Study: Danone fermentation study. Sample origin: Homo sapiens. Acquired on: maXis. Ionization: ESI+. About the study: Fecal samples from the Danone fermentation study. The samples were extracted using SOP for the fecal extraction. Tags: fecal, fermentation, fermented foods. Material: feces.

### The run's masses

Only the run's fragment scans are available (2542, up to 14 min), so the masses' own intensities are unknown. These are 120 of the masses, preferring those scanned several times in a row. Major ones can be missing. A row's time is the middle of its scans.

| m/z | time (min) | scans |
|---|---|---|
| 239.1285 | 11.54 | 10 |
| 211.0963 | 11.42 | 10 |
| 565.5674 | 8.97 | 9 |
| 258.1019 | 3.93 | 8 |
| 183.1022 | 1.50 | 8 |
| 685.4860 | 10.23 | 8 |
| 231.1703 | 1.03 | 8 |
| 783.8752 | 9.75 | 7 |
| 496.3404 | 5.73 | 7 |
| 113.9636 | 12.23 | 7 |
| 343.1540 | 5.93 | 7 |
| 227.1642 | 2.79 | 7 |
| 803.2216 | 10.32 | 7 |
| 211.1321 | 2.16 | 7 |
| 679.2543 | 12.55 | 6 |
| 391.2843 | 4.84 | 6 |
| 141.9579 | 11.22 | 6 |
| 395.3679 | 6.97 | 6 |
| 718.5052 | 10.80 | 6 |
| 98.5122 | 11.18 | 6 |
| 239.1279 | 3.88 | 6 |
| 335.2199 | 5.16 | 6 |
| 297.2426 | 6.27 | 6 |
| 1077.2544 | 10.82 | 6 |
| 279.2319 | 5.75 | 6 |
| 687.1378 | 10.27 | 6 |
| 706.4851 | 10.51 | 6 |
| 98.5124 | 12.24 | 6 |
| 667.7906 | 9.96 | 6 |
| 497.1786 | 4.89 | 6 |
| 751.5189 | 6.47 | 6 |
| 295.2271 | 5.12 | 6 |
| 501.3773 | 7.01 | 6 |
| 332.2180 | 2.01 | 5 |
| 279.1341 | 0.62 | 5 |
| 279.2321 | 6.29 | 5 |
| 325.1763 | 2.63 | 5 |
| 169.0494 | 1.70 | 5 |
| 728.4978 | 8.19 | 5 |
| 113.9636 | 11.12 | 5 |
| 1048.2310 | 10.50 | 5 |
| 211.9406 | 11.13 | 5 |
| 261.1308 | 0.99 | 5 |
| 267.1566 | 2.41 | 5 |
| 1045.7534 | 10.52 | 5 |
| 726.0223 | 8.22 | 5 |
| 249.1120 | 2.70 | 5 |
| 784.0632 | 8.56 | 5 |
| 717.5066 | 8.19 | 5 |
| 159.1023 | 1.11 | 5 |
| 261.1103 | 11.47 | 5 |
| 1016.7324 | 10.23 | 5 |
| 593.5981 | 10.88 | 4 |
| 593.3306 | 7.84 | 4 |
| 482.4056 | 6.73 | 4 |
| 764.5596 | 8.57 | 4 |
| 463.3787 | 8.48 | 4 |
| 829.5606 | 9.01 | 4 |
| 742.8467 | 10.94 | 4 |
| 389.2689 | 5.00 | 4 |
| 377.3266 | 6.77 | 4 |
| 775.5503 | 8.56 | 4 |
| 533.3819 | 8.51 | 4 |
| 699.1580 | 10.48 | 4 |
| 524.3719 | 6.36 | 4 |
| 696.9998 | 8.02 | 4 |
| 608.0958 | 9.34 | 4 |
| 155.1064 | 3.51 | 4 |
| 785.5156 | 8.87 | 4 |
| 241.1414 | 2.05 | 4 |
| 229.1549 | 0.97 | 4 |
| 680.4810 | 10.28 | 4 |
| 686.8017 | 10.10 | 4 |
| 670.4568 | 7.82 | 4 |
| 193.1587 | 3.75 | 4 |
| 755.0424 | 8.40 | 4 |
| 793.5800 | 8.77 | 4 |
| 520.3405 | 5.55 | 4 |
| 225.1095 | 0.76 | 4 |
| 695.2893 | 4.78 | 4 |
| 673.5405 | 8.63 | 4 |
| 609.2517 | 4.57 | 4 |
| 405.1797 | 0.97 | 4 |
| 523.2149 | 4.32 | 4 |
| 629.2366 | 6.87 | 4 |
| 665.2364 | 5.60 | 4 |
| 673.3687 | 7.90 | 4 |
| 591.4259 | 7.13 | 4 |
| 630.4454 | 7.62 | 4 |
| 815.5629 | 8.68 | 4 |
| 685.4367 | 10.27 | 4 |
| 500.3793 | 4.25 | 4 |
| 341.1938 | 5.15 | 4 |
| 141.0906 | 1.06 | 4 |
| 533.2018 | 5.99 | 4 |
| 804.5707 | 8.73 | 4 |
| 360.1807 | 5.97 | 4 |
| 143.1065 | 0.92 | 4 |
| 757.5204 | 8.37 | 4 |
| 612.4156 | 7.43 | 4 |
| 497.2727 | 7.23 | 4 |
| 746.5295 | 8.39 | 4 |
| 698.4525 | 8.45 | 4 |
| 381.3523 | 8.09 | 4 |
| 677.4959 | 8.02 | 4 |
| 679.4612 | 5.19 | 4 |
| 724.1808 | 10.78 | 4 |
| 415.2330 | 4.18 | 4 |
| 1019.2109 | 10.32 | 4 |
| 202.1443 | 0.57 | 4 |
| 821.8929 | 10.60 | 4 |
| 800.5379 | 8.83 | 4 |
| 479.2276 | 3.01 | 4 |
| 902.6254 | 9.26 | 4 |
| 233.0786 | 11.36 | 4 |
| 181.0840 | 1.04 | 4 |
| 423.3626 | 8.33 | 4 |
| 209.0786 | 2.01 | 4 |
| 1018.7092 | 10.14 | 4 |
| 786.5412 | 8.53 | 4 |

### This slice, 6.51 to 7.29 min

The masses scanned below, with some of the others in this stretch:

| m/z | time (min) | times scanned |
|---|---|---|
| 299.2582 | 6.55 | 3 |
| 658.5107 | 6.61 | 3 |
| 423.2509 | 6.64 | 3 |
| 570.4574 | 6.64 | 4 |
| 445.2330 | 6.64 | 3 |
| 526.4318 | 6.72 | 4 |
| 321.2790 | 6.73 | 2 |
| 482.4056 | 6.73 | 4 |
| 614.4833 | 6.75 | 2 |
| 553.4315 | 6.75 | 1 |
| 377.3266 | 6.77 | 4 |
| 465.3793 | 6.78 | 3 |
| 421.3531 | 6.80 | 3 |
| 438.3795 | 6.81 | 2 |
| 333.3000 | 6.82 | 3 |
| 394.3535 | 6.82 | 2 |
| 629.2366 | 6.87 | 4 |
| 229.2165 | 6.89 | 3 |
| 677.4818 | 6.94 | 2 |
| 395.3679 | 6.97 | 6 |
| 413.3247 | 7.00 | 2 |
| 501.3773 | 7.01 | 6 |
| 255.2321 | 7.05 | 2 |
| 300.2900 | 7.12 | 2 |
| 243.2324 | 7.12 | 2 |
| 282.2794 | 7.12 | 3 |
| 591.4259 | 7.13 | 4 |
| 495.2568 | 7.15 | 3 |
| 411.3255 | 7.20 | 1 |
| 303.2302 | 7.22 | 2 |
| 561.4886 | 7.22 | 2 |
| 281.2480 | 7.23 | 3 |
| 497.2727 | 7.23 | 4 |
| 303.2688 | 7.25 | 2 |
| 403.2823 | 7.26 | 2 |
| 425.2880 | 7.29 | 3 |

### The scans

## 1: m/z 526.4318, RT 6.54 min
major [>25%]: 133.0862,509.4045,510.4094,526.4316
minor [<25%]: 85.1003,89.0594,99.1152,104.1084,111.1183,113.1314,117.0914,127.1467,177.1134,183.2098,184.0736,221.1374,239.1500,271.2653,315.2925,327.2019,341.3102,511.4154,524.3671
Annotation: Mass differences fit NH3 to 509.4045. Tentative composition C27H60NO8+. This ion alone may not settle the call.

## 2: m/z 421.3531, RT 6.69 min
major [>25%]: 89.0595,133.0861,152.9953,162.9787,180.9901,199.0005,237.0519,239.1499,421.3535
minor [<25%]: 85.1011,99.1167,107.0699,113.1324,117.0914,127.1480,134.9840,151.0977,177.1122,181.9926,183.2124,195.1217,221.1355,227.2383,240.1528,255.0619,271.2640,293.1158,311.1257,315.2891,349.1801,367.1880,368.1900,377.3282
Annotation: Fragments: 271.2640 C17H35O2+, 195.1217 C8H19O5+, 113.1324 C8H17+, 99.1167 C7H15+, 85.1011 C6H13+. C23H49O6+; most likely C23H48O6 as [M+H]+. No structure assigned. Some main peaks are unassigned, so the spectrum may be mixed.

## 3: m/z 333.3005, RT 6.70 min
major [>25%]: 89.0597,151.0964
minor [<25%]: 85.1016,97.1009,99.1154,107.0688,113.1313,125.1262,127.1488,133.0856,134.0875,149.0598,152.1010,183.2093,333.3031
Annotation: Assigned product ions: 151.0964 C6H15O4+, 85.1016 C6H13+. [M+H]+ of C19H40O4; a weak lead is 2-[2-(2-tridecoxyethoxy)ethoxy]ethanol, CCCCCCCCCCCCCOCCOCCOCCO or something close to it. Likely class: Organooxygen compounds.
Structure candidates for C19H40O4 [M+H]+, most likely first: 41% 2-[2-(2-tridecoxyethoxy)ethoxy]ethanol, CCCCCCCCCCCCCOCCOCCOCCO | 59% something else

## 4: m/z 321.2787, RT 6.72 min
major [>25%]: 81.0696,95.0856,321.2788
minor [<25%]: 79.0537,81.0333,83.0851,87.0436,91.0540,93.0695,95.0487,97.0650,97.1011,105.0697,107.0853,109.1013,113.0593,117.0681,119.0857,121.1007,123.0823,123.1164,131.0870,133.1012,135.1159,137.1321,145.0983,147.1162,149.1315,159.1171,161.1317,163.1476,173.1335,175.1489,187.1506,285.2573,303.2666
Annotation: Assigned ions: 95.0856 C7H11+, 93.0695 C7H9+, 87.0436 C4H7O2+, 81.0696 C6H9+. Composition C21H37O2+; not identified further.

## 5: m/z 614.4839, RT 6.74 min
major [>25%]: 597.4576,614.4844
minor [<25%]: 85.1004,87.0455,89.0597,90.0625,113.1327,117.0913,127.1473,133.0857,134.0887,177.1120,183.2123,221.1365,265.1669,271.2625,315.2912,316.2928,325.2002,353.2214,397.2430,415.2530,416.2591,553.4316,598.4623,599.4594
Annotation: Mass differences fit NH3 to 597.4576. Assigned product ions: 597.4576 C31H65O10+, 133.0857 C6H13O3+, 89.0597 C4H9O2+. [M+NH4]+ of C31H64O10; a weak lead is CCCCCCCCCCCCCOCCOCCOCCOCCOCCOCCOCCOCCOCCO or something close to it. Likely class: Organooxygen compounds.
Structure candidates for C31H64O10 [M+NH4]+, most likely first: 37% CCCCCCCCCCCCCOCCOCCOCCOCCOCCOCCOCCOCCOCCO | 6% CC(C)CCCCCCCCCCOCCOCCOCCOCCOCCOCCOCCOCCOCCO | 4% CCCCCCCCCCC(C)COCCOCCOCCOCCOCCOCCOCCOCCOCCO | 53% something else

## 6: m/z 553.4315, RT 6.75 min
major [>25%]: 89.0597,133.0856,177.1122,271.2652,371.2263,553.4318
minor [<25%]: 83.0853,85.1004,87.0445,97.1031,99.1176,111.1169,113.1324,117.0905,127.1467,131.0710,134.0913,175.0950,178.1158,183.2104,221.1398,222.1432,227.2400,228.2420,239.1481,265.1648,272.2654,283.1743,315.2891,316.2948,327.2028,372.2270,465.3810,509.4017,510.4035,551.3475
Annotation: Peaks explained: 177.1122 C8H17O4+, 133.0856 C6H13O3+, 89.0597 C4H9O2+. C29H61O9+; most likely C29H60O9 as [M+H]+. No structure assigned.
Structure candidates for C29H60O9 [M+H]+, most likely first: 36% CCCCCCCCCCCCCOCCOCCOCCOCCOCCOCCOCCOCCO | 5% CC(C)CCCCCCCCCCOCCOCCOCCOCCOCCOCCOCCOCCO | 59% something else

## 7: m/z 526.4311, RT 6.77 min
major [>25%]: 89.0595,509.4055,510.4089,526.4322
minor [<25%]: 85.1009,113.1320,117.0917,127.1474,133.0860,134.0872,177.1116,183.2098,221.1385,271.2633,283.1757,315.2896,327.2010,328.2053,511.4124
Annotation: Assigned product ions: 509.4055 C27H57O8+, 327.2010 C14H31O8+, 271.2633 C17H35O2+, 85.1009 C6H13+. C27H60NO8+; most likely C27H56O8 as [M+NH4]+. No structure assigned.
Structure candidates for C27H56O8 [M+NH4]+, most likely first: 23% CCCCCCCCCCCCCOCCOCCOCCOCCOCCOCCOCCO | 16% CC(C)CCCCCCCCCCOCCOCCOCCOCCOCCOCCOCCO | 61% something else

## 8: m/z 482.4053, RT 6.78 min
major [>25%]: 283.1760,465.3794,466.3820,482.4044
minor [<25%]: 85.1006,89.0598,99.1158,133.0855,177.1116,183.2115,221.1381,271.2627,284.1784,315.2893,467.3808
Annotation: Assigned product ions: 465.3794 C25H53O7+, 283.1760 C12H27O7+, 85.1006 C6H13+. C25H56NO7+; most likely C25H52O7 as [M+NH4]+. No structure assigned.
Structure candidates for C25H52O7 [M+NH4]+, most likely first: 33% CCCCCCCCCCCCCOCCOCCOCCOCCOCCOCCO | 15% CC(C)CCCCCCCCCCOCCOCCOCCOCCOCCOCCO | 52% something else

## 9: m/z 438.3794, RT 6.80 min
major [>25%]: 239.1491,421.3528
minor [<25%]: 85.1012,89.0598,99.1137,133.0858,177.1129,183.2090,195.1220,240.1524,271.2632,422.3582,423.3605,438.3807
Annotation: Appears at about the same time as scan 2, and the two masses fit one molecule, C23H48O6, as [M+H]+ there and [M+NH4]+ here. The ion is then C23H52NO6+.
Structure candidates for C23H48O6 [M+NH4]+, most likely first: 37% 2-[2-[2-[2-(2-tridecoxyethoxy)ethoxy]ethoxy]ethoxy]ethanol, CCCCCCCCCCCCCOCCOCCOCCOCCOCCO | 3% CCCCCCCCCCC(C)COCCOCCOCCOCCOCCO (in silico) | 60% something else

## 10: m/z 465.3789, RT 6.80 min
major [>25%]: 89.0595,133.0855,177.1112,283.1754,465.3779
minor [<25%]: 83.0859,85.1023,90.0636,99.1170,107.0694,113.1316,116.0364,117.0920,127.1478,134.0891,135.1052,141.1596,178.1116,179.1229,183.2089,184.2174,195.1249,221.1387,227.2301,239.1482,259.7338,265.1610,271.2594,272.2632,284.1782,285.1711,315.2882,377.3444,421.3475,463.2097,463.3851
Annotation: Comes out with scan 8, and together they fit one molecule, C25H52O7, as [M+NH4]+ there and [M+H]+ here. That would make the ion C25H53O7+.
Structure candidates for C25H52O7 [M+H]+, most likely first: 34% CCCCCCCCCCCCCOCCOCCOCCOCCOCCOCCO | 13% CC(C)CCCCCCCCCCOCCOCCOCCOCCOCCOCCO | 53% something else

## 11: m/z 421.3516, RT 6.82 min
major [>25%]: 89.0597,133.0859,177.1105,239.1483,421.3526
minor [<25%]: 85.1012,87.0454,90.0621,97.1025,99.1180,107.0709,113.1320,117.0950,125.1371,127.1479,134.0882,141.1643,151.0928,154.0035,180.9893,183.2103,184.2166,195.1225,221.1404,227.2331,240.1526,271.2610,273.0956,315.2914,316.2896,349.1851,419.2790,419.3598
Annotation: Assigned product ions: 239.1483 C10H23O6+, 195.1225 C8H19O5+, 183.2103 C13H27+, 127.1479 C9H19+, 107.0709 C4H11O3+, 85.1012 C6H13+. C23H49O6+; most likely C23H48O6 as [M+H]+. No structure assigned. Likely class: Organooxygen compounds.
Structure candidates for C23H48O6 [M+H]+, most likely first: 46% 2-[2-[2-[2-(2-tridecoxyethoxy)ethoxy]ethoxy]ethoxy]ethanol, CCCCCCCCCCCCCOCCOCCOCCOCCOCCO | 4% CC(C)CC(C)CC(C)CC(C)COCCOCCOCCOCCOCCO | 3% CC(C)CC(C)CCCC(C)CCOCCOCCOCCOCCOCCO | 47% something else

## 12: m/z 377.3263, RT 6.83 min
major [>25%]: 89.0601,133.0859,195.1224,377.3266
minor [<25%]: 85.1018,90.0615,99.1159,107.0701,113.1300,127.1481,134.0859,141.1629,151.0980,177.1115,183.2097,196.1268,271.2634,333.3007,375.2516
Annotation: Fragment formulas: 195.1224 C8H19O5+, 183.2097 C13H27+, 85.1018 C6H13+. Composition C21H45O5+; not identified further.

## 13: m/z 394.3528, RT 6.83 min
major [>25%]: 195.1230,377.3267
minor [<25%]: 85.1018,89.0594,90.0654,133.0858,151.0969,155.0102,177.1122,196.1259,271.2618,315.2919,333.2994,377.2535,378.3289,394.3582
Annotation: Assigned ions: 377.3267 C21H45O5+, 195.1230 C8H19O5+. C21H48NO5+; most likely C21H44O5 as [M+NH4]+. No structure assigned.
Structure candidates for C21H44O5 [M+NH4]+, most likely first: 26% 2-[2-[2-(2-tridecoxyethoxy)ethoxy]ethoxy]ethanol, CCCCCCCCCCCCCOCCOCCOCCOCCO | 3% 2-[2-[2-[2-(11-methyldodecoxy)ethoxy]ethoxy]ethoxy]ethanol, CC(C)CCCCCCCCCCOCCOCCOCCOCCO | 71% something else

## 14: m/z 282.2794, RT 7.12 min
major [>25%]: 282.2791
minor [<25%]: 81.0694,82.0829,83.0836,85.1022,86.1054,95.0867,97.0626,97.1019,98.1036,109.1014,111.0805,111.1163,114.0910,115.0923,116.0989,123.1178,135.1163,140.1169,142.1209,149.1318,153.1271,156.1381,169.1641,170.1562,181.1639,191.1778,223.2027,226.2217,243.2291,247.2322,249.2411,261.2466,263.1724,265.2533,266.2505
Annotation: Assigned ions: 265.2533 C18H33O+, 153.1271 C10H17O+, 111.1163 C8H15+, 111.0805 C7H11O+, 109.1014 C8H13+, 97.1019 C7H13+. Composition C18H36NO+; not identified further.

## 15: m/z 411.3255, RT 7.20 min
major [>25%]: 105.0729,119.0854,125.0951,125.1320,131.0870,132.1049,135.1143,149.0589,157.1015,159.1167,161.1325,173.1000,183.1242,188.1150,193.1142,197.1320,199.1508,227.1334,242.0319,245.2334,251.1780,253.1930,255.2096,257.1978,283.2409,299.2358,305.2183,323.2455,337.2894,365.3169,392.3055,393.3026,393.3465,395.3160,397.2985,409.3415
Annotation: Assigned product ions: 283.2409 C21H31+, 119.0854 C9H11+. Tentative composition C28H43O2+.

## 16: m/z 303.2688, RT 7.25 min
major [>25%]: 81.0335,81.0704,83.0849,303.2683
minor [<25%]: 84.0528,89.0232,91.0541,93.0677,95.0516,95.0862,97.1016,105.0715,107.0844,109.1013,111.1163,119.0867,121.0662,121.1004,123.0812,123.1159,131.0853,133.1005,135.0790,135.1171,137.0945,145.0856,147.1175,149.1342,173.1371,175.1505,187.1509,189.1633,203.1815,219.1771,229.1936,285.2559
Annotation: Assigned ions: 83.0849 C6H11+, 81.0335 C5H5O+. Composition C21H35O+; not identified further.
Structure candidates for C21H34O [M+H]+, most likely first: 11% 2-[(8Z,11Z)-heptadeca-8,11-dienyl]furan, CCCCCC=CCC=CCCCCCCCc1ccco1 | 89% something else

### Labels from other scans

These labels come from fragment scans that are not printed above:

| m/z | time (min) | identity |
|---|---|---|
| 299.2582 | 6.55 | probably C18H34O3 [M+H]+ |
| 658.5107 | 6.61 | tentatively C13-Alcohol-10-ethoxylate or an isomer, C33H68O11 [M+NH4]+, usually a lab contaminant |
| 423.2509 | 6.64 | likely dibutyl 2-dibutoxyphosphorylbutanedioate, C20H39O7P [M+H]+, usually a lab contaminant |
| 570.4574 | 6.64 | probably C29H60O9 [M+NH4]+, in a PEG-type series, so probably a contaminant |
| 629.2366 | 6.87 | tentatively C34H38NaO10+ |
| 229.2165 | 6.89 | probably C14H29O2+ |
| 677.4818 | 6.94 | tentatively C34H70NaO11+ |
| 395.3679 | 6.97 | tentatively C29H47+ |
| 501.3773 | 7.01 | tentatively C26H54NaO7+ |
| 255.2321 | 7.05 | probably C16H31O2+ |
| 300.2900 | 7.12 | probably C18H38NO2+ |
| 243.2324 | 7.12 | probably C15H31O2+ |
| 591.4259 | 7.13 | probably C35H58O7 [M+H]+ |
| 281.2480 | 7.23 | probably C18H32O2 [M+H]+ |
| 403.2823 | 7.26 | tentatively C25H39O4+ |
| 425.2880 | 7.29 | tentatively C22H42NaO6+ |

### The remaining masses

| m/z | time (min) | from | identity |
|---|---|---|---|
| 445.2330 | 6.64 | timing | probably [M+Na]+ of the molecule that gives 423.2509 (likely dibutyl 2-dibutoxyphosphorylbutanedioate), usually a lab contaminant |
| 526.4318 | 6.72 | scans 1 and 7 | probably C27H56O8 [M+NH4]+, in a PEG-type series, so probably a contaminant |
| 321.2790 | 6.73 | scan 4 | C21H37O2+ |
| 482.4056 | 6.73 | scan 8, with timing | probably [M+NH4]+ of the molecule that gives 465.3793 (C25H52O7), in a PEG-type series, so probably a contaminant |
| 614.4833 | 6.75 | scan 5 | tentatively CCCCCCCCCCCCCOCCOCCOCCOCCOCCOCCOCCOCCOCCO or an isomer, C31H64O10 [M+NH4]+, usually a lab contaminant |
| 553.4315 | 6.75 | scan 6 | probably C29H60O9 [M+H]+, in a PEG-type series, so probably a contaminant |
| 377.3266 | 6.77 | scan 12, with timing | probably [M+H]+ of the molecule that gives 394.3535 (C21H44O5), in a PEG-type series, so probably a contaminant |
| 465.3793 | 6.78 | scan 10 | probably C25H52O7 [M+H]+, in a PEG-type series, so probably a contaminant |
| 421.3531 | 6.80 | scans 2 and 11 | probably C23H48O6 [M+H]+ (the spectrum may be mixed), in a PEG-type series, so probably a contaminant |
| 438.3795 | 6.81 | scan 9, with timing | probably [M+NH4]+ of the molecule that gives 421.3531 (C23H48O6), in a PEG-type series, so probably a contaminant |
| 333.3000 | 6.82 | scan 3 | tentatively 2-[2-(2-tridecoxyethoxy)ethoxy]ethanol or an isomer, C19H40O4 [M+H]+, usually a lab contaminant |
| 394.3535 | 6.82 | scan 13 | probably C21H44O5 [M+NH4]+, in a PEG-type series, so probably a contaminant |
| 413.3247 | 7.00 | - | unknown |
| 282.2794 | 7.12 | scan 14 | C18H36NO+ |
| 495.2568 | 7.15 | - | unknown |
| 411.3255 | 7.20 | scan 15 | tentatively C28H43O2+ |
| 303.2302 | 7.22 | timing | probably [M+Na]+ of the molecule that gives 281.2480 (C18H32O2) |
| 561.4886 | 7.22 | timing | probably [2M+H]+ of the molecule that gives 281.2480 (C18H32O2) |
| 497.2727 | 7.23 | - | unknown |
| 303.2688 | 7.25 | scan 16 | C21H35O+ |

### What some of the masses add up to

- At 6.64 min, 2 masses probably come from one molecule, likely dibutyl 2-dibutoxyphosphorylbutanedioate (C20H39O7P), usually a lab contaminant: 423.2509 [M+H]+ and 445.2330 [M+Na]+.
- At 6.78 min, 2 masses probably come from one molecule, C25H52O7, in a PEG-type series, so probably a contaminant: 465.3793 [M+H]+ and 482.4056 [M+NH4]+.
- At 6.80 min, 2 masses probably come from one molecule, C23H48O6, in a PEG-type series, so probably a contaminant: 421.3531 [M+H]+ and 438.3795 [M+NH4]+.
- At 6.82 min, 2 masses probably come from one molecule, C21H44O5, in a PEG-type series, so probably a contaminant: 394.3535 [M+NH4]+ and 377.3266 [M+H]+.
- At 7.23 min, 3 masses probably come from one molecule, C18H32O2: 281.2480 [M+H]+, 303.2302 [M+Na]+ and 561.4886 [2M+H]+.